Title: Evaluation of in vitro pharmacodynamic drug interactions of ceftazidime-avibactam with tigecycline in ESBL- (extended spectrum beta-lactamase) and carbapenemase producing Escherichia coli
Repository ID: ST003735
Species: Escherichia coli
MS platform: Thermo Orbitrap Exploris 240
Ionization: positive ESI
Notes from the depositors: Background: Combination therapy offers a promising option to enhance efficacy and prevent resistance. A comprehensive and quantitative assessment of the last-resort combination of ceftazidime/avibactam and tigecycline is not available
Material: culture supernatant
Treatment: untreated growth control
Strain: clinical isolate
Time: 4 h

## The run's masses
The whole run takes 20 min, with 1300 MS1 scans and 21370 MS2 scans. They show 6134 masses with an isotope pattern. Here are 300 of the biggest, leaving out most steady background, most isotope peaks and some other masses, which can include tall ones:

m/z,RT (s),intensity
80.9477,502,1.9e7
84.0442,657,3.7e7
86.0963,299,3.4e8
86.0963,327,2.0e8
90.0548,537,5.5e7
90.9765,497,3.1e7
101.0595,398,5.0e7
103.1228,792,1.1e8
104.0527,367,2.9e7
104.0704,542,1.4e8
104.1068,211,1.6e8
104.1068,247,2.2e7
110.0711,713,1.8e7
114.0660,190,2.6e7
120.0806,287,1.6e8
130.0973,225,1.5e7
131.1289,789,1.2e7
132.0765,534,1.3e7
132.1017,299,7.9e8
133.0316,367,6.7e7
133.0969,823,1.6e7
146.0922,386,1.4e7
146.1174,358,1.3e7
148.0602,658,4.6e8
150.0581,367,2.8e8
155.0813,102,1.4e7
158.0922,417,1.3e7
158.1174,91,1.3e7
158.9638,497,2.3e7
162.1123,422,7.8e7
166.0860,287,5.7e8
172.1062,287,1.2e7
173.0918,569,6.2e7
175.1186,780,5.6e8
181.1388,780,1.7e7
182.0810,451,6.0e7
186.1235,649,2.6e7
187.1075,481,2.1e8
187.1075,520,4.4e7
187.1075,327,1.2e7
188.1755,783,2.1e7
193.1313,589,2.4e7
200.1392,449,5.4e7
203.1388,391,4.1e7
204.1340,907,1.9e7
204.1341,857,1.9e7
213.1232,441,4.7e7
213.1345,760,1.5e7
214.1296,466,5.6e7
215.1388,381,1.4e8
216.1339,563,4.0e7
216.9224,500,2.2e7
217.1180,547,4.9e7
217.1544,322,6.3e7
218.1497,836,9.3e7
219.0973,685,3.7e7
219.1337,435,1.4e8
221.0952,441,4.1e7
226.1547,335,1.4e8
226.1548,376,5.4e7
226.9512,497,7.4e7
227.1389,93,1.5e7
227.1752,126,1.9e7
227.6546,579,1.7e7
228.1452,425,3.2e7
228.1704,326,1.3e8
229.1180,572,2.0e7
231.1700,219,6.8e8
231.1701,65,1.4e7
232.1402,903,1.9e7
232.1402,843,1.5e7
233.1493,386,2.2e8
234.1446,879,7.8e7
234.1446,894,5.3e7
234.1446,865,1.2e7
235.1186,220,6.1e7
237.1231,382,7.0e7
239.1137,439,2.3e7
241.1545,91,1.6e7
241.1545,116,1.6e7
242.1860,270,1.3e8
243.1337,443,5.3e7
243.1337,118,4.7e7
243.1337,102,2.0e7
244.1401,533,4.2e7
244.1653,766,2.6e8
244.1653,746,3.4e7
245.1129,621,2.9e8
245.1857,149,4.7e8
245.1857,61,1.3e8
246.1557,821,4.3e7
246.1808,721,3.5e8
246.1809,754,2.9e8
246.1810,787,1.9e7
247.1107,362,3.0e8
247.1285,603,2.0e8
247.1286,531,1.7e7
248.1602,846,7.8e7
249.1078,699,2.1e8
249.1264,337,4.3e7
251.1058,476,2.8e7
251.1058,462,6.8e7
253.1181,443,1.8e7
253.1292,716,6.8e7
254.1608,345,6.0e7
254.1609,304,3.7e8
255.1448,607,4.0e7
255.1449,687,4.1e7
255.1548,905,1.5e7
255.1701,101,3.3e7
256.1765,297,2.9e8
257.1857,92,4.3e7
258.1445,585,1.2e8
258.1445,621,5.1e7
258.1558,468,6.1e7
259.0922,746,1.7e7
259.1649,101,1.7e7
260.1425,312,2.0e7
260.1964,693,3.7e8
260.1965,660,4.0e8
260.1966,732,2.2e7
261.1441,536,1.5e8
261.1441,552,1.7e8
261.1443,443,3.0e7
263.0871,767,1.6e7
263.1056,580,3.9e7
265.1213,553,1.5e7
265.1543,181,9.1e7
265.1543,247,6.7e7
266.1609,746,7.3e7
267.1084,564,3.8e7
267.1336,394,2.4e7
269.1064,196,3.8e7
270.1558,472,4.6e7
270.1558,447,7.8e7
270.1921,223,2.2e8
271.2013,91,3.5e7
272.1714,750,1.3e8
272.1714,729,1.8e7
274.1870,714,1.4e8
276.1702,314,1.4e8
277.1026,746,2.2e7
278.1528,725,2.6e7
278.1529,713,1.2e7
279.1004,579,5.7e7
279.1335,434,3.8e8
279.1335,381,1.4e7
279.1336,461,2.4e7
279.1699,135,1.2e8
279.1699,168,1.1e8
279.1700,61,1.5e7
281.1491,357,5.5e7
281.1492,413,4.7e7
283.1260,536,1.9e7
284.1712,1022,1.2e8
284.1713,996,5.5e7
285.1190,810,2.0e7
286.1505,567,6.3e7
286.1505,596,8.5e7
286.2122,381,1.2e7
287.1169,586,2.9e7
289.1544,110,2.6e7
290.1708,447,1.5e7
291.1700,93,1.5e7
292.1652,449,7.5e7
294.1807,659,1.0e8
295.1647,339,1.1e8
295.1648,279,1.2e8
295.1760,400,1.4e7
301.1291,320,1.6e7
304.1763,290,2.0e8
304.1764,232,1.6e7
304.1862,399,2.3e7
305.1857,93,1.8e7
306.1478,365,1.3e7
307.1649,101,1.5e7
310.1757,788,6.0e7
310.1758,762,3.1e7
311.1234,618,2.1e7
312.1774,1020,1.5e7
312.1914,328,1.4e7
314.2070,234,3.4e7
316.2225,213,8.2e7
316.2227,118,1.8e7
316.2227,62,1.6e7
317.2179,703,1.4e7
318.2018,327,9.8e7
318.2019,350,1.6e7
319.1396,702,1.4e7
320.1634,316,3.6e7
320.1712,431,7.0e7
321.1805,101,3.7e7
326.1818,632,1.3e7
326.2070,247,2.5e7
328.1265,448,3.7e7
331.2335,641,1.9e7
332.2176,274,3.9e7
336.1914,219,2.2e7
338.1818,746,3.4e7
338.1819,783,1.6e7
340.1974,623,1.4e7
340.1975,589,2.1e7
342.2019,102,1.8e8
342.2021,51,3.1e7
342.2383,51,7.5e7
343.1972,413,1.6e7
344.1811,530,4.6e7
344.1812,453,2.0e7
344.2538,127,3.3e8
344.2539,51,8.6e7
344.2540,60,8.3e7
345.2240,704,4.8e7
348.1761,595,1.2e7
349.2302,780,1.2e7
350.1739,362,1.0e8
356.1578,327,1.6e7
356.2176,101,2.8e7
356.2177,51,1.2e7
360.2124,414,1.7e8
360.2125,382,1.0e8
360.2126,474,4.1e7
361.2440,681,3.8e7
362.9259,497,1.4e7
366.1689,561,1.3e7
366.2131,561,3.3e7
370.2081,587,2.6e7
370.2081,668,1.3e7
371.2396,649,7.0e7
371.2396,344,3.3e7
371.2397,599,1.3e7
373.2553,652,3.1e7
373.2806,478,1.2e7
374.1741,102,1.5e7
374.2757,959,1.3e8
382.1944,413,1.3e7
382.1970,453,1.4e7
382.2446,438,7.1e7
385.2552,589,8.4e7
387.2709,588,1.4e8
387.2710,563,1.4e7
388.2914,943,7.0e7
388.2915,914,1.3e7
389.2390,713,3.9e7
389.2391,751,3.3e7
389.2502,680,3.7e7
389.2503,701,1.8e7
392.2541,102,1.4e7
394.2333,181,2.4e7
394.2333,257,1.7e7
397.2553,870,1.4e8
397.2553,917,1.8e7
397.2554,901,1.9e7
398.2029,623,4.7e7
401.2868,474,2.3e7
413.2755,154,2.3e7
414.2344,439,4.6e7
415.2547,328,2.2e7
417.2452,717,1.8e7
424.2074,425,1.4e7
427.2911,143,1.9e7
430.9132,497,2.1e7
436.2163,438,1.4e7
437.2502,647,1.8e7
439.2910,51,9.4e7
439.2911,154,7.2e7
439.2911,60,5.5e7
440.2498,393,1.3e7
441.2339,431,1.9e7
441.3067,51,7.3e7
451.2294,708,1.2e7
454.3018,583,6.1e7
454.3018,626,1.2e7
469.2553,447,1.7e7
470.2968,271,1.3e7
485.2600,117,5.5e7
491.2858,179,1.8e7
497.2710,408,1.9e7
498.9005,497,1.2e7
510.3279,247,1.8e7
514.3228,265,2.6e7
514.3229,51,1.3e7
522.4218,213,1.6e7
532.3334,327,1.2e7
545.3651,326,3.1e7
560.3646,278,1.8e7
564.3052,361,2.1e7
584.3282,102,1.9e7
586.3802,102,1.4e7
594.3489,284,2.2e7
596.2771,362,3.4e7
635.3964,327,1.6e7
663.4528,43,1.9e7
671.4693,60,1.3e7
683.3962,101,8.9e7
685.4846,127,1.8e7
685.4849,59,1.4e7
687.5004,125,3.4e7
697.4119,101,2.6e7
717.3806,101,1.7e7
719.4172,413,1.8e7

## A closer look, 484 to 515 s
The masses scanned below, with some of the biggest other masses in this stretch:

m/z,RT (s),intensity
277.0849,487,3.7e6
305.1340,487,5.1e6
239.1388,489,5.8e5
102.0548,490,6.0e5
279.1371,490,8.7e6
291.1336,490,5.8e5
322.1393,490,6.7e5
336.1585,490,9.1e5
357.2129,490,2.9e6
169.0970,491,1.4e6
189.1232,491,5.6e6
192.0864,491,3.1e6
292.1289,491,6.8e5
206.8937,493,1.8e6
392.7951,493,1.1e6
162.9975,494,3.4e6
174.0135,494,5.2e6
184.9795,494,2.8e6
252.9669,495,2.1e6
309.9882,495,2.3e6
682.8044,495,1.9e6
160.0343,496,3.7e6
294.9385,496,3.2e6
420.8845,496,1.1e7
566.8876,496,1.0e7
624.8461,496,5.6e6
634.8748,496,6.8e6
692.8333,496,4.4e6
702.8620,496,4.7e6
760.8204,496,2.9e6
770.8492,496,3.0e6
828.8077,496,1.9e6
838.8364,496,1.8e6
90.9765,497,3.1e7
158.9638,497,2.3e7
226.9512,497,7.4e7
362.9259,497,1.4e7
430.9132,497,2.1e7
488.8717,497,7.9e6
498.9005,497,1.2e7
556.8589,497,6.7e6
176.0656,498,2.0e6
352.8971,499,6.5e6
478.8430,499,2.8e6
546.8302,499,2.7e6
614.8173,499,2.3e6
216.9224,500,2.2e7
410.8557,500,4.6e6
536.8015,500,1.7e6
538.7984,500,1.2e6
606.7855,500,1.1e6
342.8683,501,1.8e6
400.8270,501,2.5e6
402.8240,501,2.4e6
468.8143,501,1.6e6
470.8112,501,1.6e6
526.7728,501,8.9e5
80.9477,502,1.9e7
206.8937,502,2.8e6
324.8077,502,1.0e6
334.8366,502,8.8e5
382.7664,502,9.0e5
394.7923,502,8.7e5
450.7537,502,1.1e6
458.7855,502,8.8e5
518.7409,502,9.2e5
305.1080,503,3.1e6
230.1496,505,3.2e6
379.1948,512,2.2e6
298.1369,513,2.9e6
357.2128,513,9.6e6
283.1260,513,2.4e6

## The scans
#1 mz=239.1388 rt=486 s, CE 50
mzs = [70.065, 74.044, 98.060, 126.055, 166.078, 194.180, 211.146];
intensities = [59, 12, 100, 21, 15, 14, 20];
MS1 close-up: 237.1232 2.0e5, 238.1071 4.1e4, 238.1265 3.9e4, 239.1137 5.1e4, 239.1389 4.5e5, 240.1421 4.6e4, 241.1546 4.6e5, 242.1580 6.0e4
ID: The ion is C12H19N2O3+.
Chance of each structure for C12H18N2O3 [M+H]+:
O=C1CCCN1CC(=O)N1CC(O)(C2CC2)C1, p=0.13
other, p=0.87
Peak assignments:
126.055 C6H8NO2+ (C6H11NO lost)
98.060 C5H8NO+ (C7H11NO2 lost)
70.065 C4H8N+ (C8H11NO3 lost)

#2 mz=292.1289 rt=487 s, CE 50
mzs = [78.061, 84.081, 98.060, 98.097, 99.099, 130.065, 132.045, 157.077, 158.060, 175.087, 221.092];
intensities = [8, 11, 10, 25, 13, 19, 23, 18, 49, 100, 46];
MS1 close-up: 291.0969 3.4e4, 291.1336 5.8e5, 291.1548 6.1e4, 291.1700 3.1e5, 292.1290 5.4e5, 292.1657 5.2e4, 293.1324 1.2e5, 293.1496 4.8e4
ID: Likely formula C14H17N3O4 ([M+H]+, ion C14H18N3O4+).
Chance of each structure for C14H17N3O4 [M+H]+:
CC(N)C(=O)NC(CC1C(=O)Nc2ccccc21)C(=O)O (in silico), p=0.06
CC(NC(=O)C(N)CC1C(=O)Nc2ccccc21)C(=O)O (in silico), p=0.04
other, p=0.90
Peak assignments:
221.092 C11H13N2O3+ (C3H5NO lost)
175.087 C10H11N2O+ (C4H7NO3 lost)
158.060 C10H8NO+ (C4H10N2O3 lost)
157.077 C10H9N2+ (C4H9NO4 lost)
132.045 C8H6NO+ (C6H12N2O3 lost)
130.065 C9H8N+ (C5H10N2O4 lost)
98.097 C6H12N+ (C8H6N2O4 lost)
98.060 C5H8NO+ (C9H10N2O3 lost)
84.081 C5H10N+

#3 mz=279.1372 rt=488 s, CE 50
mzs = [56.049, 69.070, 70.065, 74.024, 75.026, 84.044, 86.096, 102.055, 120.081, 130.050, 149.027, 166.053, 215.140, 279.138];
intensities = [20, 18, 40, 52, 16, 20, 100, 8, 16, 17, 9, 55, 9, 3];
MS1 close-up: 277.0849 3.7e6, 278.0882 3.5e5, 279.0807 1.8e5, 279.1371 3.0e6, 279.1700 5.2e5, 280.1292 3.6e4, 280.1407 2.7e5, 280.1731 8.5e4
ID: Likely formula C11H22N2O4S ([M+H]+, ion C11H23N2O4S+). Class: Carboxylic acids and derivatives.
Chance of each structure for C11H22N2O4S [M+H]+:
Ile-Met(O), CCC(C)C(N)C(=O)NC(CC[S+](C)[O-])C(=O)O, p=0.32
CC(C)CC(N)C(=O)NC(CCS(C)=O)C(=O)O, p=0.09
other, p=0.59
Peak assignments:
279.138 C11H23N2O4S+ (precursor)
166.053 C5H12NO3S+ (C6H11NO lost)
149.027 C5H9O3S+ (C6H14N2O lost)
130.050 C5H8NO3+ (C6H15NOS lost)
120.081 C8H10N+
102.055 C4H8NO2+ (C7H15NO2S lost)
86.096 C5H12N+ (C6H11NO4S lost)
84.044 C4H6NO+ (C7H17NO3S lost)
74.024 C2H4NO2+
70.065 C4H8N+
69.070 C5H9+
56.049 C3H6N+

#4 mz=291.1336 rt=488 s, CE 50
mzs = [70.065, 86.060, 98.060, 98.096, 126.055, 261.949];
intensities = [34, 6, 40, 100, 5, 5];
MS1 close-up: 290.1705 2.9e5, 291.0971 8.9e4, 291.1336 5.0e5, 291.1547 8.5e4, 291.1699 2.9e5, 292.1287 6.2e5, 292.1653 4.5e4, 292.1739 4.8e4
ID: Likely formula C15H18N2O4 ([M+H]+, ion C15H19N2O4+).
Peak assignments:
126.055 C6H8NO2+ (C9H11NO2 lost)
98.096 C6H12N+ (C9H7NO4 lost)
98.060 C5H8NO+ (C10H11NO3 lost)
86.060 C4H8NO+
70.065 C4H8N+

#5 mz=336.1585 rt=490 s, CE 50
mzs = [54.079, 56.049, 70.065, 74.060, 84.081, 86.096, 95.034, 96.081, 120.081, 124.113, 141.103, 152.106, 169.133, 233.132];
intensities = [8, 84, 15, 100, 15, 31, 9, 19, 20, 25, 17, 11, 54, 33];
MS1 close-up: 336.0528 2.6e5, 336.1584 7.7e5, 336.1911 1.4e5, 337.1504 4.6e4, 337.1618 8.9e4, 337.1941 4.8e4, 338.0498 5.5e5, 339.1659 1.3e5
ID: Likely formula C13H25N3O5S ([M+H]+, ion C13H26N3O5S+). Class: Polypeptides.
Peak assignments:
233.132 C10H21N2O2S+ (C3H5NO3 lost)
169.133 C9H17N2O+ (C4H9NO4S lost)
152.106 C9H14NO+ (C4H12N2O4S lost)
124.113 C8H14N+
120.081 C8H10N+
96.081 C6H10N+
95.034 C2H7O4+
86.096 C5H12N+
84.081 C5H10N+
74.060 C3H8NO+
70.065 C4H8N+
56.049 C3H6N+

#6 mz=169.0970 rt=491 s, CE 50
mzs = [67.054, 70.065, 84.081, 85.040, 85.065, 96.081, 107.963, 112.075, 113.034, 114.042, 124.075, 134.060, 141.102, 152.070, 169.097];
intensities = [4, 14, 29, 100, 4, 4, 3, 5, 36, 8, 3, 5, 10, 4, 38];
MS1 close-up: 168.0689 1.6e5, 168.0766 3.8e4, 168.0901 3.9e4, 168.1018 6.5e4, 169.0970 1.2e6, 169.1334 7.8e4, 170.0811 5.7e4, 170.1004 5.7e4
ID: The ion is C8H13N2O2+. Possibly formed in the source.
Peak assignments:
169.097 C8H13N2O2+ (precursor)
152.070 C8H10NO2+ (NH3 lost)
141.102 C7H13N2O+ (CO lost)
134.060 C8H8NO+ (H2O + NH3 lost)
113.034 C4H5N2O2+ (C4H8 lost)
112.075 C6H10NO+ (C2H3NO lost)
85.065 C5H9O+ (C3H4N2O lost)
85.040 C3H5N2O+ (C5H8O lost)
84.081 C5H10N+ (C3H3NO2 lost)
70.065 C4H8N+ (C4H5NO2 lost)

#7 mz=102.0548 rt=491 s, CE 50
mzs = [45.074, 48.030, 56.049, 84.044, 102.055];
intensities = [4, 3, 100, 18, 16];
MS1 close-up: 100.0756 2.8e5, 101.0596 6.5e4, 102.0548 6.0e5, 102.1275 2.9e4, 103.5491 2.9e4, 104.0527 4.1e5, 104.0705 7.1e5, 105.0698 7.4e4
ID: The ion is C4H8NO2+. Possibly formed in the source.
Peak assignments:
102.055 C4H8NO2+ (precursor)
84.044 C4H6NO+ (H2O lost)
56.049 C3H6N+ (CH2O2 lost)

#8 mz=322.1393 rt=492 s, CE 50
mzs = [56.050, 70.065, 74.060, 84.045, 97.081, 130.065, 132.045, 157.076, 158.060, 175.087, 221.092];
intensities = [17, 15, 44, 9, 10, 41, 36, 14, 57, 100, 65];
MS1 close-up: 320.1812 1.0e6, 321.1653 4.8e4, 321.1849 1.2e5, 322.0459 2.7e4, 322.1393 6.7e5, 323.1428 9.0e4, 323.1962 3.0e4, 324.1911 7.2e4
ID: Likely formula C15H19N3O5 ([M+H]+, ion C15H20N3O5+). Class: Carboxylic acids and derivatives.
Chance of each structure for C15H19N3O5 [M+H]+:
CC(O)C(N)C(=O)NC(CC1C(=O)Nc2ccccc21)C(=O)O (in silico), p=0.11
CC(O)C(NC(=O)C(N)CC1C(=O)Nc2ccccc21)C(=O)O (in silico), p=0.08
other, p=0.81
Peak assignments:
221.092 C11H13N2O3+ (C4H7NO2 lost)
175.087 C10H11N2O+ (C5H9NO4 lost)
158.060 C10H8NO+ (C5H12N2O4 lost)
157.076 C10H9N2+ (C5H11NO5 lost)
132.045 C8H6NO+ (C7H14N2O4 lost)
130.065 C9H8N+ (C6H12N2O5 lost)
84.045 C4H6NO+
74.060 C3H8NO+
70.065 C4H8N+
56.050 C3H6N+

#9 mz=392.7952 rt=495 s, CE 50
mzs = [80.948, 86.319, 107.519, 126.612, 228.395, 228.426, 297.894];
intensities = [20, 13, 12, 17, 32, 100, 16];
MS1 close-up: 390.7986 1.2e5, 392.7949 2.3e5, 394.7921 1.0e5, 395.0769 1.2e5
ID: Reads as inorganic or metal-containing ion. This scan alone may not settle the call.

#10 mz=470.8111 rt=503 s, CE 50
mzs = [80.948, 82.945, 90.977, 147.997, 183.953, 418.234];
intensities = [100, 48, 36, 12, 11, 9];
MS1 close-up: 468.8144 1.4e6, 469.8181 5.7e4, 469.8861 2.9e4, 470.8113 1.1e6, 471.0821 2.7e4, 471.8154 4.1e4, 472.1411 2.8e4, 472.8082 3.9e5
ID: Reads as inorganic or metal-containing ion.

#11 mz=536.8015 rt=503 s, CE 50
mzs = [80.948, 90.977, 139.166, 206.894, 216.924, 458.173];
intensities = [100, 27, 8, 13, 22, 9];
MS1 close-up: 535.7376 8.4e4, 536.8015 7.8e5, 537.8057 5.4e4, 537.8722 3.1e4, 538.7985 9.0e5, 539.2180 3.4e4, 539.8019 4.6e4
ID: Reads as inorganic or metal-containing ion.

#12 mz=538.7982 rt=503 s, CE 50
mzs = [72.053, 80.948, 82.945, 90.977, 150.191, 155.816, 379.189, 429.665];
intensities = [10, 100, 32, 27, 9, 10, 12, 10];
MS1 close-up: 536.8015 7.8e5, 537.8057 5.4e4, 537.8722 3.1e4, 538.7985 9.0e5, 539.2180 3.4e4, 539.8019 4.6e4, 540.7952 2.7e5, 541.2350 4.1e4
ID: Reads as inorganic or metal-containing ion.

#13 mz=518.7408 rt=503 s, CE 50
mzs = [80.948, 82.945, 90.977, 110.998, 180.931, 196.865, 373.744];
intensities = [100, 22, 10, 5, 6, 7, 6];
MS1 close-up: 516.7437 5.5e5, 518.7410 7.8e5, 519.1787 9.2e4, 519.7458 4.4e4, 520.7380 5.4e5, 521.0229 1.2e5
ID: Reads as inorganic or metal-containing ion.

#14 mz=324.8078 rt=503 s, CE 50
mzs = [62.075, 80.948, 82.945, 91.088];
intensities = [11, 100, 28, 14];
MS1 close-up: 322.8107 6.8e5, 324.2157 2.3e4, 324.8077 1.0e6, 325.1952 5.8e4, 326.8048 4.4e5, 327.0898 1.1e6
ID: Reads as inorganic or metal-containing ion.

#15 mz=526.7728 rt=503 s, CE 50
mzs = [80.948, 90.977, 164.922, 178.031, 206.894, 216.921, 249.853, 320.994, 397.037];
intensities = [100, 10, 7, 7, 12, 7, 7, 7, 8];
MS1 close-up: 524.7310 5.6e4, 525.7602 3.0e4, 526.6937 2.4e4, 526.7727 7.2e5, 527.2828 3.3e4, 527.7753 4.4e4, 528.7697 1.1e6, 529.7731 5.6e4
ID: Reads as inorganic or metal-containing ion.

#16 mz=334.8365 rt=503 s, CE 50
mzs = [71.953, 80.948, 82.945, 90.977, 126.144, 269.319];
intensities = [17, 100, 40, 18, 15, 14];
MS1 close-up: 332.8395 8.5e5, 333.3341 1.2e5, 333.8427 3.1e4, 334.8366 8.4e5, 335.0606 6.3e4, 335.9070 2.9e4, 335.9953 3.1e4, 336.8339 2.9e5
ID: Reads as inorganic or metal-containing ion. This scan alone may not settle the call.

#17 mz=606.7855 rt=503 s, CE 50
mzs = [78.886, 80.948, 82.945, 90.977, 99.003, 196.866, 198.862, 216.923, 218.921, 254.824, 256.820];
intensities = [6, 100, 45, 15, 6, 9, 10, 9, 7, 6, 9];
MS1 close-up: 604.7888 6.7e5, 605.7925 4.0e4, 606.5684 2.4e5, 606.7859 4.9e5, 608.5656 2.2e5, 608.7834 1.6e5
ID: Reads as inorganic or metal-containing ion.

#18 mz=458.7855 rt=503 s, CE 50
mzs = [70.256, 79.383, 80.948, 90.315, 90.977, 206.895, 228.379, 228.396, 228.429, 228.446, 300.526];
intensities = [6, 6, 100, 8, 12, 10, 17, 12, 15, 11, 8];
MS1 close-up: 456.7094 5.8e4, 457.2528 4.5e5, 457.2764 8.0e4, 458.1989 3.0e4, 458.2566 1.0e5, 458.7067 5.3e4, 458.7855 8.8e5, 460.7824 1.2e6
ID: Reads as inorganic or metal-containing ion.

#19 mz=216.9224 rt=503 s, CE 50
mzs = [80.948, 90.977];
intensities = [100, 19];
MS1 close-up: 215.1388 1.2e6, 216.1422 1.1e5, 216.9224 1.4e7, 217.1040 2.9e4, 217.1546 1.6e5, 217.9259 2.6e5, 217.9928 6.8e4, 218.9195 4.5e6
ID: Reads as salt cluster ion (C2O2ClF3Na3+).

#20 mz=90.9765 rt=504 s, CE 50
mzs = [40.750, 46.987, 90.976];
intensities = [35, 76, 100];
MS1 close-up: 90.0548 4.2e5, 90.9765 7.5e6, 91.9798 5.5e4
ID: Reads as salt cluster ion. This scan alone may not settle the call.

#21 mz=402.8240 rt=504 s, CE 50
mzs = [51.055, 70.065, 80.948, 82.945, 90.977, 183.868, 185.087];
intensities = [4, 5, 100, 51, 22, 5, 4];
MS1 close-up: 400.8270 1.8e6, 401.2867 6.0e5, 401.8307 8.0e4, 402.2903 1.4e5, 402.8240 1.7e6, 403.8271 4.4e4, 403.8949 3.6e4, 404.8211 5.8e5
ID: Reads as inorganic or metal-containing ion. This scan alone may not settle the call.

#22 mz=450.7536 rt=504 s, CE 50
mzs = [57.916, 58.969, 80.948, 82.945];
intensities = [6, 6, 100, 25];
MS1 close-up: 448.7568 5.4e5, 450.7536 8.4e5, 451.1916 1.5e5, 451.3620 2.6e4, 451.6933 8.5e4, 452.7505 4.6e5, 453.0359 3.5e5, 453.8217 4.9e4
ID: Reads as inorganic or metal-containing ion. This scan alone may not settle the call.

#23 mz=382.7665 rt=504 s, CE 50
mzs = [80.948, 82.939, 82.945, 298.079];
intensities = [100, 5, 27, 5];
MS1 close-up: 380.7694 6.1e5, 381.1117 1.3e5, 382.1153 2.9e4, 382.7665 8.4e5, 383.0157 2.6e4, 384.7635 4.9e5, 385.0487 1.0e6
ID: Reads as inorganic or metal-containing ion.

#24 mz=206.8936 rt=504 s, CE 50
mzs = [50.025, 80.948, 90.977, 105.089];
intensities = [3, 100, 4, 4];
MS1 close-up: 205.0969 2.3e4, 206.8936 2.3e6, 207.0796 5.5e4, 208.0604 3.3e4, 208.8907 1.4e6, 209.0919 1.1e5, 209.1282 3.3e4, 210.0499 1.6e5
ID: Reads as inorganic or metal-containing ion.

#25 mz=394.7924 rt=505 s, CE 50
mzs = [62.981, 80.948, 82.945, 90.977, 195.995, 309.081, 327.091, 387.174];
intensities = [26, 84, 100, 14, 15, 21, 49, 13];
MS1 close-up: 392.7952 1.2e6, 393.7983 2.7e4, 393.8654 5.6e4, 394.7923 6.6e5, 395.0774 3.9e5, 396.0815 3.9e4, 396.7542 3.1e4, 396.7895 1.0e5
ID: Reads as inorganic or metal-containing ion.

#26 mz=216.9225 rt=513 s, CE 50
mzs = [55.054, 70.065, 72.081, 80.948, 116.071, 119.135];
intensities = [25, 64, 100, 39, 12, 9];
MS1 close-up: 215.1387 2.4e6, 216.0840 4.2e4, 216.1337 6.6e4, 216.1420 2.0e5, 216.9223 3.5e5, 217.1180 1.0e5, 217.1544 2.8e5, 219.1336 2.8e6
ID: Reads as salt cluster ion (C2O2ClF3Na3+). This scan alone may not settle the call. The spectrum may be mixed.

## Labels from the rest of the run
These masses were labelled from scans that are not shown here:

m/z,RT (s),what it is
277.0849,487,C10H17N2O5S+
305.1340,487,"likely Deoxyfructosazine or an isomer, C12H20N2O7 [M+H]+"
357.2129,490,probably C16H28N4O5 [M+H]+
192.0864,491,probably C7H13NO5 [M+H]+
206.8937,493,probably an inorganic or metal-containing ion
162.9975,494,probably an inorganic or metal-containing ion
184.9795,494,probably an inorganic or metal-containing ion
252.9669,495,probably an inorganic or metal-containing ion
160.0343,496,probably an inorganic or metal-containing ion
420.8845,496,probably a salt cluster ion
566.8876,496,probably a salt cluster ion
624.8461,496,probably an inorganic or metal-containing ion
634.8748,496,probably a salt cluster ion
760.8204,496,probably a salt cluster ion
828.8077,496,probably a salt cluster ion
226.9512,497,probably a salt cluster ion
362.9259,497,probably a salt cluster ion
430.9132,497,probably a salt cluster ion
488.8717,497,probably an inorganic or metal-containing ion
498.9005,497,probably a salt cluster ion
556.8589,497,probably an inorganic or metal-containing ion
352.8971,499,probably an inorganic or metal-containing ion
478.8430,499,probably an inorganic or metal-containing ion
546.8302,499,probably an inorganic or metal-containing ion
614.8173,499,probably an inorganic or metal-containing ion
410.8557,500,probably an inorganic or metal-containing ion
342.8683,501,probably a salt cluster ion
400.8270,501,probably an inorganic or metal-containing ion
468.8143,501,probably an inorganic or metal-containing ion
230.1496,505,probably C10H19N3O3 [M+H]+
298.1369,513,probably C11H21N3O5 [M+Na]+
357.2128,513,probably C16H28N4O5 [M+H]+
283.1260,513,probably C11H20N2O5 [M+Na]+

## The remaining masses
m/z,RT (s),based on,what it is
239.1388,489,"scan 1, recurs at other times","C12H19N2O3+ (perhaps background, or a peak's tail)"
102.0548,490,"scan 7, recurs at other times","C4H8NO2+ (perhaps background, or a peak's tail)"
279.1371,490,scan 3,probably C11H22N2O4S [M+H]+
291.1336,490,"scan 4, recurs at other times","probably C15H18N2O4 [M+H]+ (perhaps background, or a peak's tail)"
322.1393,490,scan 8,probably C15H19N3O5 [M+H]+
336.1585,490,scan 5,probably C13H25N3O5S [M+H]+
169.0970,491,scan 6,C8H13N2O2+
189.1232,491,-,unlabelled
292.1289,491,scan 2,probably C14H17N3O4 [M+H]+
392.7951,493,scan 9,probably an inorganic or metal-containing ion
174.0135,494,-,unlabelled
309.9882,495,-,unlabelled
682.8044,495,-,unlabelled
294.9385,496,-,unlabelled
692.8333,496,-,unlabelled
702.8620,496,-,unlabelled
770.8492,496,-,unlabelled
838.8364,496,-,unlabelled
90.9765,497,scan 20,probably a salt cluster ion
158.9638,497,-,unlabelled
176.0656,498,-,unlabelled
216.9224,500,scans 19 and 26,probably a salt cluster ion
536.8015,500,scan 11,probably an inorganic or metal-containing ion
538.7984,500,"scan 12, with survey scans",probably an isotope peak of 536.8015
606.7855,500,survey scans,probably an isotope peak of 604.7886
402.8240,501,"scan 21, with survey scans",probably an isotope peak of 400.8270
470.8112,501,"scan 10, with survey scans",probably an isotope peak of 468.8143
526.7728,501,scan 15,probably an inorganic or metal-containing ion
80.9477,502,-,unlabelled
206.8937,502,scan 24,probably an inorganic or metal-containing ion
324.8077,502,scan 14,probably an inorganic or metal-containing ion
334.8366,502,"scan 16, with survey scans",probably an isotope peak of 332.8395
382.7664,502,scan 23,probably an inorganic or metal-containing ion
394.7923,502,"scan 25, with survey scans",probably an isotope peak of 392.7952
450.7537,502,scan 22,probably an inorganic or metal-containing ion
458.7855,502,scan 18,probably an inorganic or metal-containing ion
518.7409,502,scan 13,probably an inorganic or metal-containing ion
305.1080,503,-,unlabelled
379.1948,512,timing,probably [M+Na]+ of the molecule that gives 357.2128 (C16H28N4O5)

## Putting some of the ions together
- At 513 s, 2 masses probably come from one molecule, C16H28N4O5: 357.2128 [M+H]+ and 379.1948 [M+Na]+.